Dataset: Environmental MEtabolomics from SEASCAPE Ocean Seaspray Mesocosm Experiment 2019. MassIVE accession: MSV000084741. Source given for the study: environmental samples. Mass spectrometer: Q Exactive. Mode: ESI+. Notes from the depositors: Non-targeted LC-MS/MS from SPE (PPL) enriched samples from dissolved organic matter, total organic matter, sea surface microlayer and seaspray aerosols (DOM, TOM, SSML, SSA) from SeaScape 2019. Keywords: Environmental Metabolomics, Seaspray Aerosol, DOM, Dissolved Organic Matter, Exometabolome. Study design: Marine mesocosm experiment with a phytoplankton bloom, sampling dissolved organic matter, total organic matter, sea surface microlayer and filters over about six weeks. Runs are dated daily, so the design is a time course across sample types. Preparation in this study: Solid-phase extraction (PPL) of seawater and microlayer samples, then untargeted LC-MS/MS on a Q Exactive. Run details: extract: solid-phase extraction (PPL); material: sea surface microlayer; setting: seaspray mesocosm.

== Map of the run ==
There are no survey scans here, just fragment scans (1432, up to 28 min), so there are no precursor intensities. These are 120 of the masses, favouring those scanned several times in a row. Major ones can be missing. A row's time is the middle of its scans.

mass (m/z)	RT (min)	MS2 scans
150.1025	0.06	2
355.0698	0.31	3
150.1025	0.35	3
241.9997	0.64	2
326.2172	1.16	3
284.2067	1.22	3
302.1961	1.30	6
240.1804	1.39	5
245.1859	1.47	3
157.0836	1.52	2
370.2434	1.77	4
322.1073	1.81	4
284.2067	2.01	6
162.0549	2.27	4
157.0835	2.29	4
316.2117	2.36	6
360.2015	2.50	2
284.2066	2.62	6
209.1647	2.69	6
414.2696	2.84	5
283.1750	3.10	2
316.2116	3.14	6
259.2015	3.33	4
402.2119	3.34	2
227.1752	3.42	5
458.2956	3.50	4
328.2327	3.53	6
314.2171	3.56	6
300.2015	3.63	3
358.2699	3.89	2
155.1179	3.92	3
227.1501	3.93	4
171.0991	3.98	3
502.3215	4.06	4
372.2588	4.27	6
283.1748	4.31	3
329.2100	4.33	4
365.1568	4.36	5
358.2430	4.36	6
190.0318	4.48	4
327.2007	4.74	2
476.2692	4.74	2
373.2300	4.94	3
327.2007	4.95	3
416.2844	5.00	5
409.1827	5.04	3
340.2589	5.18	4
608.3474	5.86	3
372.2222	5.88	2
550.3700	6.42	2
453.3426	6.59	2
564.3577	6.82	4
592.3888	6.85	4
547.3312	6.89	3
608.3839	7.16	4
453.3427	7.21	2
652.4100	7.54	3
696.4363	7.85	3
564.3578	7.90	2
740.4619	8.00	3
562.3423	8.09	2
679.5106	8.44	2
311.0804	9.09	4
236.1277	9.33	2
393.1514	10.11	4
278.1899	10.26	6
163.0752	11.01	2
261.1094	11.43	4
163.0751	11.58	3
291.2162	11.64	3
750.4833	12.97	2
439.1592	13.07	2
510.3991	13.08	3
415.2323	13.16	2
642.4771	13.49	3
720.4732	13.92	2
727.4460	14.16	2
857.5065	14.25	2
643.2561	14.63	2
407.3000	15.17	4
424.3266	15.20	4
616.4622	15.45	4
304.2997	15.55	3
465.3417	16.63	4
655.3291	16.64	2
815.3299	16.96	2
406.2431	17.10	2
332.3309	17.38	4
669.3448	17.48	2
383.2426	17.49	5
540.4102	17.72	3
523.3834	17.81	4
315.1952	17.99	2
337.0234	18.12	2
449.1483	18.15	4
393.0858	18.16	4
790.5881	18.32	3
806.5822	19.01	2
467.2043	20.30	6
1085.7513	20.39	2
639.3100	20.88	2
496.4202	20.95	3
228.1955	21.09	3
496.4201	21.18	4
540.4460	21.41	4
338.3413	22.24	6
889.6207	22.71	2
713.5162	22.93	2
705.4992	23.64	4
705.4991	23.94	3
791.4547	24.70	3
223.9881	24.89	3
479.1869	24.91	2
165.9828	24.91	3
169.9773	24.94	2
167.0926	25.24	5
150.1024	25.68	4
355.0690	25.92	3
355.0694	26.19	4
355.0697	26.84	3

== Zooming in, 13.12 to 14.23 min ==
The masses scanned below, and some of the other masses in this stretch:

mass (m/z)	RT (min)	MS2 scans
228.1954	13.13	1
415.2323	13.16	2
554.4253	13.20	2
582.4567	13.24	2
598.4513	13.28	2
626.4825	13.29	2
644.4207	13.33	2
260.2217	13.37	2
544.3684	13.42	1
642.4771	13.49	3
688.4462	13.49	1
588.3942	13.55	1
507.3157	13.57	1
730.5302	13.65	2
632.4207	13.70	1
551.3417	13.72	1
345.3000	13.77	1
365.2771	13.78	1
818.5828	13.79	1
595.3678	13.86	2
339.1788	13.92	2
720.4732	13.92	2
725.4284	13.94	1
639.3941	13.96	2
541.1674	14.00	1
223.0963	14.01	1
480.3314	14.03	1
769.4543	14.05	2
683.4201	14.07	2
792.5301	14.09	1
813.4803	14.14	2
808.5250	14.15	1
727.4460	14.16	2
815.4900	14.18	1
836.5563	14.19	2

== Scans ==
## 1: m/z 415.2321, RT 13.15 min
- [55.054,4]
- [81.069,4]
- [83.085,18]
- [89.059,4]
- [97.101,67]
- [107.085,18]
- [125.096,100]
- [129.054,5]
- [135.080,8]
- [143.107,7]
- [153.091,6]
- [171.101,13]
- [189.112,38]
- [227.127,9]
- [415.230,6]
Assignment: The ion is C21H35O8+.
Annotated peaks: 415.230: C21H35O8+ precursor; 227.127: C12H19O4+; 189.112: C9H17O4+; 171.101: C9H15O3+; 153.091: C9H13O2+; 143.107: C8H15O2+; 135.080: C9H11O+; 129.054: C6H9O3+; 125.096: C8H13O+; 107.085: C8H11+; 97.101: C7H13+; 89.059: C4H9O2+; 83.085: C6H11+; 81.069: C6H9+; 55.054: C4H7+

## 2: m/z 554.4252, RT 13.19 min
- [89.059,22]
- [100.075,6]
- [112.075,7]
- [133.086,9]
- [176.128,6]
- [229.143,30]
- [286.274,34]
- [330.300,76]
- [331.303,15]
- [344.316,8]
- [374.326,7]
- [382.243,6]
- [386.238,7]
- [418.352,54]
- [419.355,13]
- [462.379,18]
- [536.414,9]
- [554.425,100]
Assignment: Best ion formula, uncertain: C28H60NO9+.
Annotated peaks: 554.425: C28H60NO9+ precursor; 536.414: C28H58NO8+ (H2O lost); 462.379: C25H52NO6+ (C3H8O3 lost); 418.352: C23H48NO5+; 386.238: C16H36NO9+; 382.243: C17H36NO8+; 374.326: C21H44NO4+; 344.316: C20H42NO3+; 330.300: C19H40NO3+; 286.274: C17H36NO2+; 229.143: C12H21O4+; 176.128: C8H18NO3+; 133.086: C6H13O3+; 112.075: C6H10NO+; 100.075: C5H10NO+; 89.059: C4H9O2+

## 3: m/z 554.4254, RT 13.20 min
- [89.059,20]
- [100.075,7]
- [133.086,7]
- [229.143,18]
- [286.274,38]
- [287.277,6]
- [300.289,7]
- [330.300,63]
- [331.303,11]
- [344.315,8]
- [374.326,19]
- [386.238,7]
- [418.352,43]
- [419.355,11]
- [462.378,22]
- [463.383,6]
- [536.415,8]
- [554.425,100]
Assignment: Best ion formula, uncertain: C28H60NO9+.
Annotated peaks: 554.425: C28H60NO9+ precursor; 536.415: C28H58NO8+ (H2O lost); 462.378: C25H52NO6+ (C3H8O3 lost); 418.352: C23H48NO5+; 386.238: C16H36NO9+; 374.326: C21H44NO4+; 344.315: C20H42NO3+; 330.300: C19H40NO3+; 300.289: C18H38NO2+; 286.274: C17H36NO2+; 229.143: C12H21O4+; 133.086: C6H13O3+; 100.075: C5H10NO+; 89.059: C4H9O2+

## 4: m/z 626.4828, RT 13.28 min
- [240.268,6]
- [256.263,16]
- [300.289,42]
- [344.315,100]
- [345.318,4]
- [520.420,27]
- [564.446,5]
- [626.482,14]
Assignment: Best ion formula, uncertain: C32H68NO10+.
Annotated peaks: 626.482: C32H68NO10+ precursor; 564.446: C30H62NO8+ (C2H6O2 lost); 520.420: C28H58NO7+; 344.315: C20H42NO3+; 300.289: C18H38NO2+; 256.263: C16H34NO+; 240.268: C16H34N+

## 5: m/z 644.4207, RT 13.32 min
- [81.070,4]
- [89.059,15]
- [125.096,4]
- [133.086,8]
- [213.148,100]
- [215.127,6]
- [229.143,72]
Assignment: Likely formula C30H58O13 ([M+NH4]+, ion C30H62NO13+).
Annotated peaks: 229.143: C12H21O4+; 215.127: C11H19O4+; 213.148: C12H21O3+; 133.086: C6H13O3+; 125.096: C8H13O+; 89.059: C4H9O2+; 81.070: C6H9+

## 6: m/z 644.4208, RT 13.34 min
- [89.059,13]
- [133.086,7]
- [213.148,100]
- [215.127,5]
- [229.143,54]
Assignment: Likely formula C30H58O13 ([M+NH4]+, ion C30H62NO13+).
Annotated peaks: 229.143: C12H21O4+; 215.127: C11H19O4+; 213.148: C12H21O3+; 133.086: C6H13O3+; 89.059: C4H9O2+

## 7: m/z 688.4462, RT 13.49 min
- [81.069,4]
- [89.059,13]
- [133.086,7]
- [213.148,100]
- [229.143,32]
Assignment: Likely formula C32H62O14 ([M+NH4]+, ion C32H66NO14+).
Annotated peaks: 229.143: C12H21O4+; 213.148: C12H21O3+; 133.086: C6H13O3+; 89.059: C4H9O2+; 81.069: C6H9+

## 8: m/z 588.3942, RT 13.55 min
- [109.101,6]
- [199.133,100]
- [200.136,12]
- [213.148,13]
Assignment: Likely formula C27H54O12 ([M+NH4]+, ion C27H58NO12+).
Annotated peaks: 213.148: C12H21O3+; 199.133: C11H19O3+; 109.101: C8H13+

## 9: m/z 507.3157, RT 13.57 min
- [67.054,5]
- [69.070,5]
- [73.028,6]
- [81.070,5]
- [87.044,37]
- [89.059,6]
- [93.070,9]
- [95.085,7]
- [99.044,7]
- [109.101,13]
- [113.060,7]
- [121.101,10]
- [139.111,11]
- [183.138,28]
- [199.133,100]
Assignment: Candidate ion formulas, none certain: C25H47O10+, score 0.82. The first would be C25H46O10 as [M+H]+. If C25H47O10+: fragments: 199.133 C11H19O3+, 183.138 C11H19O2+, 139.111 C9H15O+, 121.101 C9H13+, 113.060 C6H9O2+, 109.101 C8H13+, 99.044 C5H7O2+, 95.085 C7H11+, 93.070 C7H9+, 89.059 C4H9O2+, 87.044 C4H7O2+, 81.070 C6H9+, 73.028 C3H5O2+, 69.070 C5H9+, 67.054 C5H7+. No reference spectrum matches.

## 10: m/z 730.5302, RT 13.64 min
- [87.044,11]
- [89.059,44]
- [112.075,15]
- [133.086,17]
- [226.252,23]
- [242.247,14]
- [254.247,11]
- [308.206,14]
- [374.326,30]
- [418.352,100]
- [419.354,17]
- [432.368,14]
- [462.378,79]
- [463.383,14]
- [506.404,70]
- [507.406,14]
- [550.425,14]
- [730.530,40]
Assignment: Fragments with one fitting formula: 133.086 C6H13O3+, 112.075 C6H10NO+, 89.059 C4H9O2+, 87.044 C4H7O2+. Possible markers: 133.086 (polyethylene glycol unit), 89.059 (polyethylene glycol unit). No formula scored well. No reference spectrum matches.

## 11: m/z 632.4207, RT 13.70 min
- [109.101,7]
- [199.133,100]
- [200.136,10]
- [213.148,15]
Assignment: Likely formula C29H58O13 ([M+NH4]+, ion C29H62NO13+).
Annotated peaks: 213.148: C12H21O3+; 199.133: C11H19O3+; 109.101: C8H13+

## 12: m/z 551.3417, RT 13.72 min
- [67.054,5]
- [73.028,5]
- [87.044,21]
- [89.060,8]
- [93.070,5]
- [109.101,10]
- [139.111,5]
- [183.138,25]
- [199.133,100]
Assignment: Candidate ion formulas, none certain: C27H51O11+, score 0.84. The first would be C27H50O11 as [M+H]+. If C27H51O11+: fragments: 199.133 C11H19O3+, 183.138 C11H19O2+, 139.111 C9H15O+, 109.101 C8H13+, 93.070 C7H9+, 89.060 C4H9O2+, 87.044 C4H7O2+, 73.028 C3H5O2+, 67.054 C5H7+. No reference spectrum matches.

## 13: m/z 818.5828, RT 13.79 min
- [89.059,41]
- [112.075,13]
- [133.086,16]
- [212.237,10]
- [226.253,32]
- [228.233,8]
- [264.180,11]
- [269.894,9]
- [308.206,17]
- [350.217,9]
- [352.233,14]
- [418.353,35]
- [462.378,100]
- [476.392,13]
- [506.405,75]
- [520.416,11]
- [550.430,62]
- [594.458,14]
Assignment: Fragments with one fitting formula: 133.086 C6H13O3+, 112.075 C6H10NO+, 89.059 C4H9O2+. Possible markers: 133.086 (polyethylene glycol unit), 89.059 (polyethylene glycol unit). No formula scored well. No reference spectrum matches.

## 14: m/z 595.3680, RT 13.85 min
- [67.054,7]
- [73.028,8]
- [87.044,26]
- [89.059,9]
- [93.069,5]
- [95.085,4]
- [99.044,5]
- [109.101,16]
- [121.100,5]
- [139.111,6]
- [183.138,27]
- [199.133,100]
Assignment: Candidate ion formulas, none certain: C29H55O12+, score 0.77; C30H51N4O8+, score 0.08. The first would be C29H54O12 as [M+H]+. If C29H55O12+: fragments: 199.133 C11H19O3+, 183.138 C11H19O2+, 139.111 C9H15O+, 121.100 C9H13+, 109.101 C8H13+, 99.044 C5H7O2+, 95.085 C7H11+, 93.069 C7H9+, 89.059 C4H9O2+, 87.044 C4H7O2+, 73.028 C3H5O2+, 67.054 C5H7+. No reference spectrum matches.

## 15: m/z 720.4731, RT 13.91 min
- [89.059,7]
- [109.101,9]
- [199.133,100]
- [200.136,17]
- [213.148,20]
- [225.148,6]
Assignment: Best ion formula, uncertain: C33H70NO15+.
Annotated peaks: 225.148: C13H21O3+; 213.148: C12H21O3+; 199.133: C11H19O3+; 109.101: C8H13+; 89.059: C4H9O2+

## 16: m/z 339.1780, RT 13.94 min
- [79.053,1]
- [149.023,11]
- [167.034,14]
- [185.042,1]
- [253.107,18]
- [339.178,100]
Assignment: Likely formula C18H26O6 ([M+H]+, ion C18H27O6+). Likely class: Benzene and substituted derivatives.
Candidates for C18H26O6 [M+H]+, with the chance of each: bis(3-hydroxy-2,2-dimethylpropyl) benzene-1,4-dicarboxylate, CC(C)(CO)COC(=O)c1ccc(C(=O)OCC(C)(C)CO)cc1, p=0.29; bis(5-hydroxypentyl) benzene-1,4-dicarboxylate, O=C(OCCCCCO)c1ccc(C(=O)OCCCCCO)cc1, p=0.19; not listed, p=0.52
Annotated peaks: 339.178: C18H27O6+ precursor; 253.107: C13H17O5+ (C5H10O lost); 167.034: C8H7O4+; 149.023: C8H5O3+; 79.053: C6H7+

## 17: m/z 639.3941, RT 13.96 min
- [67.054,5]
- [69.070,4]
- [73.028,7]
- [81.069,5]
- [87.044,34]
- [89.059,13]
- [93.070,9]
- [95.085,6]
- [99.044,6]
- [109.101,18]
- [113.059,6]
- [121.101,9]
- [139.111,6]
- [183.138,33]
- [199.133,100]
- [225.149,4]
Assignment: Candidate ion formulas, none certain: C31H59O13+, score 0.79. The first would be C31H58O13 as [M+H]+. If C31H59O13+: peaks explained: 225.149 C13H21O3+, 199.133 C11H19O3+, 183.138 C11H19O2+, 139.111 C9H15O+, 121.101 C9H13+, 113.059 C6H9O2+, 109.101 C8H13+, 99.044 C5H7O2+, 95.085 C7H11+, 93.070 C7H9+, 89.059 C4H9O2+, 87.044 C4H7O2+, 81.069 C6H9+, 73.028 C3H5O2+, 69.070 C5H9+, 67.054 C5H7+. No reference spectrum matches.

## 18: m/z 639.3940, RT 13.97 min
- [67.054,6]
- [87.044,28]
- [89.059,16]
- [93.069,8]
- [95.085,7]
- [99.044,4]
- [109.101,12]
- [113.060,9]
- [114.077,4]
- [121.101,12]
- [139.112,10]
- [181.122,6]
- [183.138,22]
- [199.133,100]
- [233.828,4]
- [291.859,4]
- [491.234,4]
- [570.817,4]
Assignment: Candidate ion formulas, none certain: C31H59O13+, score 0.75. The first would be C31H58O13 as [M+H]+. If C31H59O13+: fragments: 199.133 C11H19O3+, 183.138 C11H19O2+, 181.122 C11H17O2+, 139.112 C9H15O+, 121.101 C9H13+, 113.060 C6H9O2+, 109.101 C8H13+, 99.044 C5H7O2+, 95.085 C7H11+, 93.069 C7H9+, 89.059 C4H9O2+, 87.044 C4H7O2+, 67.054 C5H7+. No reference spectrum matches.

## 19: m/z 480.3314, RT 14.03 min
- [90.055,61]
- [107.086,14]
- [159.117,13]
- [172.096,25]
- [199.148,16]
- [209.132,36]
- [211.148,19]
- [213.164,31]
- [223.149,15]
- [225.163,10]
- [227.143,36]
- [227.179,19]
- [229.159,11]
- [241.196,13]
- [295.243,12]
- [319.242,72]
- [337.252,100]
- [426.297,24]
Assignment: C27H45NO6, [M+H]+: Ala-CA or an isomer (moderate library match). CC(NC(=O)CCC(C)C1CCC2C3C(O)CC4CC(O)CCC4(C)C3CC(O)C12C)C(=O)O.
Annotated peaks: 426.297: C24H42O6+•; 337.252: C24H33O+; 319.242: C24H31+; 229.159: C16H21O+; 227.179: C17H23+; 227.143: C16H19O+; 225.163: C17H21+; 223.149: C17H19+; 213.164: C16H21+; 211.148: C16H19+; 209.132: C16H17+; 199.148: C15H19+; 172.096: C8H14NO3+; 159.117: C12H15+; 107.086: C8H11+; 90.055: C3H8NO2+

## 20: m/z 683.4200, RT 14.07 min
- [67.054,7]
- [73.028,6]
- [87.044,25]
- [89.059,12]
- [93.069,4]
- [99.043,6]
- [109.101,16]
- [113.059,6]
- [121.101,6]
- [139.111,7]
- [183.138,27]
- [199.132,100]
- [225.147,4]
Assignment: Candidate ion formulas, none certain: C33H63O14+, score 0.77. The first would be C33H62O14 as [M+H]+. If C33H63O14+: fragments: 199.132 C11H19O3+, 183.138 C11H19O2+, 139.111 C9H15O+, 121.101 C9H13+, 113.059 C6H9O2+, 109.101 C8H13+, 99.043 C5H7O2+, 93.069 C7H9+, 89.059 C4H9O2+, 87.044 C4H7O2+, 73.028 C3H5O2+, 67.054 C5H7+. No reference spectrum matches.

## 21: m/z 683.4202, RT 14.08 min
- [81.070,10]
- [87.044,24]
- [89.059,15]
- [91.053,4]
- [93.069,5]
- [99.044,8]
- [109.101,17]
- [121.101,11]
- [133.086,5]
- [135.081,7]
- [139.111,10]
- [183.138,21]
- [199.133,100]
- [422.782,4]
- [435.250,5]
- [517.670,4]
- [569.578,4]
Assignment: Fragments with one fitting formula: 139.111 C9H15O+, 121.101 C9H13+, 109.101 C8H13+, 99.044 C5H7O2+, 93.069 C7H9+, 89.059 C4H9O2+, 87.044 C4H7O2+, 81.070 C6H9+. Possible markers: 89.059 (polyethylene glycol unit). No formula scored well. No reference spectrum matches.

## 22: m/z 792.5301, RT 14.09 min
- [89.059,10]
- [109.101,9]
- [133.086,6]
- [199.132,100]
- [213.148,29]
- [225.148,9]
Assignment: Fragments with one fitting formula: 133.086 C6H13O3+, 109.101 C8H13+, 89.059 C4H9O2+. No formula scored well. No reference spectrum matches.

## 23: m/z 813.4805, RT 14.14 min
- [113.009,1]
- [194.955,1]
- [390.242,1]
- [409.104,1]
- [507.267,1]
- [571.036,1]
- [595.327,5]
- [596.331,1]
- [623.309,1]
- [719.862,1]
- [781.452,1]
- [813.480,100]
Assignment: Best ion formula, uncertain: C50H66N2NaO6+.
Annotated peaks: 813.480: C50H66N2NaO6+ precursor; 781.452: C49H62N2NaO5+ (CH4O lost); 595.327: C39H44N2NaO2+; 409.104: C24H18NaO5+; 390.242: C26H32NO2+

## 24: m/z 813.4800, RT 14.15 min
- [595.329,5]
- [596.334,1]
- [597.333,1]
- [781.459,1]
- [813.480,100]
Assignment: Best ion formula, uncertain: C50H66N2NaO6+.
Annotated peaks: 813.480: C50H66N2NaO6+ precursor; 595.329: C39H44N2NaO2+

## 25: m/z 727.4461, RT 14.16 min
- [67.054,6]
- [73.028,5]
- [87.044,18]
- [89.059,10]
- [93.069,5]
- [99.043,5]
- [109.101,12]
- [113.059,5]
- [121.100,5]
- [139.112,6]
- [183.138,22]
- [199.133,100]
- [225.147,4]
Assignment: Candidate ion formulas, none certain: C35H67O15+, score 0.64. The first would be C35H66O15 as [M+H]+. If C35H67O15+: fragment formulas: 225.147 C13H21O3+, 199.133 C11H19O3+, 183.138 C11H19O2+, 139.112 C9H15O+, 121.100 C9H13+, 113.059 C6H9O2+, 109.101 C8H13+, 99.043 C5H7O2+, 93.069 C7H9+, 89.059 C4H9O2+, 87.044 C4H7O2+, 73.028 C3H5O2+, 67.054 C5H7+. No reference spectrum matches.

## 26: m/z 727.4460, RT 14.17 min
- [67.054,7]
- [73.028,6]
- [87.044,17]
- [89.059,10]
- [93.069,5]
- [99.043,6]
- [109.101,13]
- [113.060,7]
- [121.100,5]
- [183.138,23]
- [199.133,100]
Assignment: Candidate ion formulas, none certain: C35H67O15+, score 0.79. The first would be C35H66O15 as [M+H]+. If C35H67O15+: fragments: 199.133 C11H19O3+, 183.138 C11H19O2+, 121.100 C9H13+, 113.060 C6H9O2+, 109.101 C8H13+, 99.043 C5H7O2+, 93.069 C7H9+, 89.059 C4H9O2+, 87.044 C4H7O2+, 73.028 C3H5O2+, 67.054 C5H7+. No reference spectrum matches.

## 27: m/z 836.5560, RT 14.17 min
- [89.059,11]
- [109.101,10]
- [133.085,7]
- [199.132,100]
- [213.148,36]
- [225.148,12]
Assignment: Fragments with one fitting formula: 133.085 C6H13O3+, 109.101 C8H13+, 89.059 C4H9O2+. No formula scored well. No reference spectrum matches.

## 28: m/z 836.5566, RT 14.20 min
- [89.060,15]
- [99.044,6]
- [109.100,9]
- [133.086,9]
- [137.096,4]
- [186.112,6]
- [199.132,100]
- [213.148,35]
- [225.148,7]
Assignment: Fragments with one fitting formula: 133.086 C6H13O3+, 109.100 C8H13+, 99.044 C5H7O2+, 89.060 C4H9O2+. Possible markers: 89.060 (polyethylene glycol unit). No formula scored well. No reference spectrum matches.

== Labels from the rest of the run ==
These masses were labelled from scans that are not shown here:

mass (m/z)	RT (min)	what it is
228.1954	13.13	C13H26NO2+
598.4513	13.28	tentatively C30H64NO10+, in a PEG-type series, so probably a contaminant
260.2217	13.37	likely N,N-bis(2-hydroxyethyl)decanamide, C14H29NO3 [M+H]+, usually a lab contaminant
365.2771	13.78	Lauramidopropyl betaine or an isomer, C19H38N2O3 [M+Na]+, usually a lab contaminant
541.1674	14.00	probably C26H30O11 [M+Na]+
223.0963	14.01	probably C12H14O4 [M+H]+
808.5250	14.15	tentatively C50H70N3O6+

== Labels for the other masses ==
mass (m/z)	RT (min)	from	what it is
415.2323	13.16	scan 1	C21H35O8+
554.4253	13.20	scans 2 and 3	tentatively C28H60NO9+, in a PEG-type series, so probably a contaminant
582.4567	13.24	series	likely a PEG-type polymer or detergent, one of a series 44.026 Da apart in neutral mass
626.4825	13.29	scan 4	tentatively C32H68NO10+, in a PEG-type series, so probably a contaminant
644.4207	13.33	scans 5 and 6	probably C30H58O13 [M+NH4]+
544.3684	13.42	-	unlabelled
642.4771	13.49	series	likely a PEG-type polymer or detergent, one of a series 44.026 Da apart in neutral mass
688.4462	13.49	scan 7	probably C32H62O14 [M+NH4]+
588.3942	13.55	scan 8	probably C27H54O12 [M+NH4]+
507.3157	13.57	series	likely a PEG-type polymer or detergent, one of a series 44.026 Da apart in neutral mass
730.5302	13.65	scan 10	unlabelled
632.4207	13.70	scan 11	probably C29H58O13 [M+NH4]+
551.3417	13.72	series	likely a PEG-type polymer or detergent, one of a series 44.026 Da apart in neutral mass
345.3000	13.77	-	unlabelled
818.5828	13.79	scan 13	unlabelled
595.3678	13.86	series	likely a PEG-type polymer or detergent, one of a series 44.026 Da apart in neutral mass
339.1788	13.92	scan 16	probably C18H26O6 [M+H]+
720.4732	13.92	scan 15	tentatively C33H70NO15+
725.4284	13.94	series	likely a PEG-type polymer or detergent, one of a series 44.026 Da apart in neutral mass
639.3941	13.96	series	likely a PEG-type polymer or detergent, one of a series 44.026 Da apart in neutral mass
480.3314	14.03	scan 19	tentatively Ala-CA or an isomer, C27H45NO6 [M+H]+
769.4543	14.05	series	likely a PEG-type polymer or detergent, one of a series 44.026 Da apart in neutral mass
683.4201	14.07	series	likely a PEG-type polymer or detergent, one of a series 44.026 Da apart in neutral mass
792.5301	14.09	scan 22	unlabelled
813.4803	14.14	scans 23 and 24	tentatively C50H66N2NaO6+
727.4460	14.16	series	likely a PEG-type polymer or detergent, one of a series 44.026 Da apart in neutral mass
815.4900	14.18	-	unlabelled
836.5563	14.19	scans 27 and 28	unlabelled